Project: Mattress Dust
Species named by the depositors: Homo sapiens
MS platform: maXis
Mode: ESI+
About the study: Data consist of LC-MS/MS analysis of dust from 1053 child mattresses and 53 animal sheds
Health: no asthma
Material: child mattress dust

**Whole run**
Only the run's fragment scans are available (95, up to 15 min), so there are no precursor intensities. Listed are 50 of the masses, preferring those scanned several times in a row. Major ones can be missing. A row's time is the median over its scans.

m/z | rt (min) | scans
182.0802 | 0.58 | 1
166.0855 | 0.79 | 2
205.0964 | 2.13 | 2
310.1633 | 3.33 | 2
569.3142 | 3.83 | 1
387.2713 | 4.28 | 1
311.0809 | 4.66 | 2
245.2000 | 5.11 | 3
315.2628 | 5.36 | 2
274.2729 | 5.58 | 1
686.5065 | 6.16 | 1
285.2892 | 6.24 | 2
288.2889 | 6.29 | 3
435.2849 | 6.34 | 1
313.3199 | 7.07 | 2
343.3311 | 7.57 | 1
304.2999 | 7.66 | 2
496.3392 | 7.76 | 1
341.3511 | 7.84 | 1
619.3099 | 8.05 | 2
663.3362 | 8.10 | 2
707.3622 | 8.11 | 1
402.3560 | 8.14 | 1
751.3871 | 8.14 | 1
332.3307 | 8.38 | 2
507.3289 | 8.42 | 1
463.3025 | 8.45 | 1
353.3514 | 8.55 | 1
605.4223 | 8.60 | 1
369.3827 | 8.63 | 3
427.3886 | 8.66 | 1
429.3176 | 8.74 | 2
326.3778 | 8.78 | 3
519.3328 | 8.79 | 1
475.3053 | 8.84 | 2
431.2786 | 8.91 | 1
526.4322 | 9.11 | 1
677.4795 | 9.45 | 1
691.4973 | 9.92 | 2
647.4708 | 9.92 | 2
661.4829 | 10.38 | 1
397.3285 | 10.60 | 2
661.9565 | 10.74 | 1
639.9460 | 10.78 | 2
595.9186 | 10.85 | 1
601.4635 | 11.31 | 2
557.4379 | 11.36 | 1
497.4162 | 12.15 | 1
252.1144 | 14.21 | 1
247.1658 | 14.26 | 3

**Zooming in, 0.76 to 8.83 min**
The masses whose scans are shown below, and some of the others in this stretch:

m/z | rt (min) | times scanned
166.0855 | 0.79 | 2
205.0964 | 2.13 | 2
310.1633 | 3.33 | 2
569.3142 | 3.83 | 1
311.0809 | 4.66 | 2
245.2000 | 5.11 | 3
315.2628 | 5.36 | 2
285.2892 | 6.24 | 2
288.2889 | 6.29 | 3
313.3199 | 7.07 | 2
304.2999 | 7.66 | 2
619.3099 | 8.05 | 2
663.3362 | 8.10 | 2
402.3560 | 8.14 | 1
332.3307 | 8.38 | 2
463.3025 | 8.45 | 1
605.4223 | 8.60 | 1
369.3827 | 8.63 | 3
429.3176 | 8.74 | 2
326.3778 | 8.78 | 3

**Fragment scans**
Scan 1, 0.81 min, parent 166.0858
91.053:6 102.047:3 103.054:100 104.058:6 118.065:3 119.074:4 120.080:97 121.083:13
C9H11NO2, seen as [M+H]+; assigned to Phenylalanine, NC(Cc1ccccc1)C(=O)O. Estimated probability 0.92. Class: Carboxylic acids and derivatives.
Ranked candidates for C9H11NO2 [M+H]+: Phenylalanine, NC(Cc1ccccc1)C(=O)O, p=92%; not listed, p=8%
Assigned peaks: 120.080 = C8H10N+ phenylalanine immonium; 103.054 = C8H7+ (CH5NO2 lost); 91.053 = C7H7+ benzyl/tropylium

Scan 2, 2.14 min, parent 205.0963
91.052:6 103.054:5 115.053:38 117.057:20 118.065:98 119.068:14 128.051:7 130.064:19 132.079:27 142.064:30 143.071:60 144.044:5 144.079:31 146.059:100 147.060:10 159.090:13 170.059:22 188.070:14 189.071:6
[M+H]+ of Tryptophan (C11H12N2O2); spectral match. NC(Cc1c[nH]c2ccccc12)C(=O)O.
Assigned peaks: 188.070 = C11H10NO2+ (NH3 lost); 170.059 = C11H8NO+ (H2O + NH3 lost); 146.059 = C9H8NO+ (C2H5NO lost); 144.079 = C10H10N+ (CH3NO2 lost); 142.064 = C10H8N+ (CH5NO2 lost); 132.079 = C9H10N+ (C2H3NO2 lost); 130.064 = C9H8N+ indolylmethyl (quinolinium); 118.065 = C8H8N+ (C3H5NO2 lost); 115.053 = C9H7+ (C2H6N2O2 lost); 91.052 = C7H7+

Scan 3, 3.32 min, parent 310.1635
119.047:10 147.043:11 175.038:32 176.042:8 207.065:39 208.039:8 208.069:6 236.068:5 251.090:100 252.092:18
[M]+, C16H24NO5, COc1cc(C=CC(=O)OCC[N+](C)(C)C)cc(OC)c1O, Sinapine [level 2].
Assigned peaks: 251.090 = C13H15O5+ (C3H9N lost); 207.065 = C11H11O4+; 147.043 = C9H7O2+ coumaroyl acylium; 119.047 = C8H7O+

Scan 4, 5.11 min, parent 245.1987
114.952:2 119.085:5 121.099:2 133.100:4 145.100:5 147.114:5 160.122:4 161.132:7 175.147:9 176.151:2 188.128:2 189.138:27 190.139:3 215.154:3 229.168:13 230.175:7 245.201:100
C16H24N2, seen as [M+H]+; assigned to Xylometazoline, Cc1cc(C(C)(C)C)cc(C)c1CC1=NCCN1. Estimated probability 1.00. Class: Benzene and substituted derivatives.
Ranked candidates for C16H24N2 [M+H]+: Xylometazoline, Cc1cc(C(C)(C)C)cc(C)c1CC1=NCCN1, p=100%; not listed, p=0%
Assigned peaks: 245.201 = precursor; 229.168 = C15H21N2+ (CH4 lost); 215.154 = C14H19N2+ (C2H6 lost); 189.138 = C12H17N2+ (C4H8 lost); 175.147 = C13H19+ (C3H6N2 lost); 161.132 = C12H17+ (C4H8N2 lost); 145.100 = C11H13+; 133.100 = C10H13+; 121.099 = C9H13+; 119.085 = C9H11+

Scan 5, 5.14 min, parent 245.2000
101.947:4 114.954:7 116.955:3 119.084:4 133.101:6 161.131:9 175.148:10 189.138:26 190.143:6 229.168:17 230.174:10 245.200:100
C16H24N2, seen as [M+H]+; assigned to Xylometazoline, Cc1cc(C(C)(C)C)cc(C)c1CC1=NCCN1. Estimated probability 0.97. Class: Benzene and substituted derivatives.
Ranked candidates for C16H24N2 [M+H]+: Xylometazoline, Cc1cc(C(C)(C)C)cc(C)c1CC1=NCCN1, p=97%; not listed, p=3%
Assigned peaks: 245.200 = precursor; 229.168 = C15H21N2+ (CH4 lost); 189.138 = C12H17N2+ (C4H8 lost); 175.148 = C13H19+ (C3H6N2 lost); 161.131 = C12H17+ (C4H8N2 lost); 133.101 = C10H13+; 119.084 = C9H11+

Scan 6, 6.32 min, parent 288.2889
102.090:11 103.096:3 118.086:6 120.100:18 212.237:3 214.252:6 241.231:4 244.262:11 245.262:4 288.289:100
Likely formula C17H38NO2 ([M]+, ion C17H38NO2+). Estimated probability 0.93.
Ranked candidates for C17H38NO2 [M]+: dodecyl-bis(2-hydroxyethyl)-methylazanium, CCCCCCCCCCCC[N+](C)(CCO)CCO, p=24%; 2,3-dihydroxypropyl-dodecyl-dimethylazanium, CCCCCCCCCCCC[N+](C)(C)CC(O)CO, p=16%; not listed, p=60%
Assigned peaks: 288.289 = precursor; 244.262 = C15H34NO+ (C2H4O lost); 214.252 = C14H32N+ (C3H6O2 lost); 212.237 = C14H30N+ (C3H8O2 lost); 120.100 = C5H14NO2+; 118.086 = C5H12NO2+; 102.090 = C5H12NO+

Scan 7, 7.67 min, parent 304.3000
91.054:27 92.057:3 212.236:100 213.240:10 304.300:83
[M]+ of C21H38N: Benzododecinium, CCCCCCCCCCCC[N+](C)(C)Cc1ccccc1, or an isomer much like it. Estimated probability 0.97. Class: Benzene and substituted derivatives.
Assigned peaks: 304.300 = precursor; 212.236 = C14H30N+ (C7H8 lost); 91.054 = C7H7+

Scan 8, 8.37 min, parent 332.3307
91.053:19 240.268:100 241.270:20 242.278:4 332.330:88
[M]+ of C23H42N: Benzyl-dimethyl-tetradecylammonium, CCCCCCCCCCCCCC[N+](C)(C)Cc1ccccc1, or an isomer much like it. Estimated probability 0.97. Class: Benzene and substituted derivatives.
Assigned peaks: 332.330 = precursor; 240.268 = C16H34N+ (C7H8 lost); 91.053 = C7H7+

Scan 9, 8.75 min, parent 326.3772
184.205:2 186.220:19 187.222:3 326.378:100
[M]+ of C22H48N: Didecyl-dimethylammonium, CCCCCCCCCC[N+](C)(C)CCCCCCCCCC, or an isomer much like it. Estimated probability 0.96. Class: Organonitrogen compounds.
Assigned peaks: 326.378 = precursor; 186.220 = C12H28N+; 184.205 = C12H26N+

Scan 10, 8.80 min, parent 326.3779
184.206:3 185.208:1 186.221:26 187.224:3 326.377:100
[M]+ of C22H48N: Didecyl-dimethylammonium, CCCCCCCCCC[N+](C)(C)CCCCCCCCCC, or an isomer much like it. Estimated probability 0.96. Class: Organonitrogen compounds.
Assigned peaks: 326.377 = precursor; 186.221 = C12H28N+; 184.206 = C12H26N+

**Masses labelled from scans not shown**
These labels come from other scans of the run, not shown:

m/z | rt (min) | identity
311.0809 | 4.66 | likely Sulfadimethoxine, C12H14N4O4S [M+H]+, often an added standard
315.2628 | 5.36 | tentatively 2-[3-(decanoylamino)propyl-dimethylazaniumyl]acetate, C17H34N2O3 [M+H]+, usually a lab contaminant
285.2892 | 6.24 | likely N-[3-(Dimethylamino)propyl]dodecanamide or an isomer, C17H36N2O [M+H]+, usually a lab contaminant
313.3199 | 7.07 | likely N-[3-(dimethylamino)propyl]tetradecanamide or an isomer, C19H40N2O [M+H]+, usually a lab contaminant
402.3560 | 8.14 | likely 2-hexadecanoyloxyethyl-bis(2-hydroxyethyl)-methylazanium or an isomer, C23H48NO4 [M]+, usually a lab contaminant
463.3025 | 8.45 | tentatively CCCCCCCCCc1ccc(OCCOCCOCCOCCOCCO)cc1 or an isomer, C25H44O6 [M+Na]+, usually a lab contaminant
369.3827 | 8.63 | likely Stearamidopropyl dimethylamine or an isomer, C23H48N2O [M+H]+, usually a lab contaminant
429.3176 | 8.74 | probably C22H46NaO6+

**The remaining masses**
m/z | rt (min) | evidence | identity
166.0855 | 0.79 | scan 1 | Phenylalanine, C9H11NO2 [M+H]+
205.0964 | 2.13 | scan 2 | putatively Tryptophan, C11H12N2O2 [M+H]+
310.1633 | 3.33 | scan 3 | putatively Sinapine, C16H24NO5 [M]+
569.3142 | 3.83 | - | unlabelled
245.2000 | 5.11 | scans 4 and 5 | Xylometazoline, C16H24N2 [M+H]+
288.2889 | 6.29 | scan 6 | probably C17H38NO2 [M]+
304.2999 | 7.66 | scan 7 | Benzododecinium or an isomer, C21H38N [M]+, usually a lab contaminant
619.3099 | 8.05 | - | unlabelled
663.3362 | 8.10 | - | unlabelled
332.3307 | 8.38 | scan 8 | Benzyl-dimethyl-tetradecylammonium or an isomer, C23H42N [M]+, usually a lab contaminant
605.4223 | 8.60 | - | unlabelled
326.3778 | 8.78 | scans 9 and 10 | Didecyl-dimethylammonium or an isomer, C22H48N [M]+, usually a lab contaminant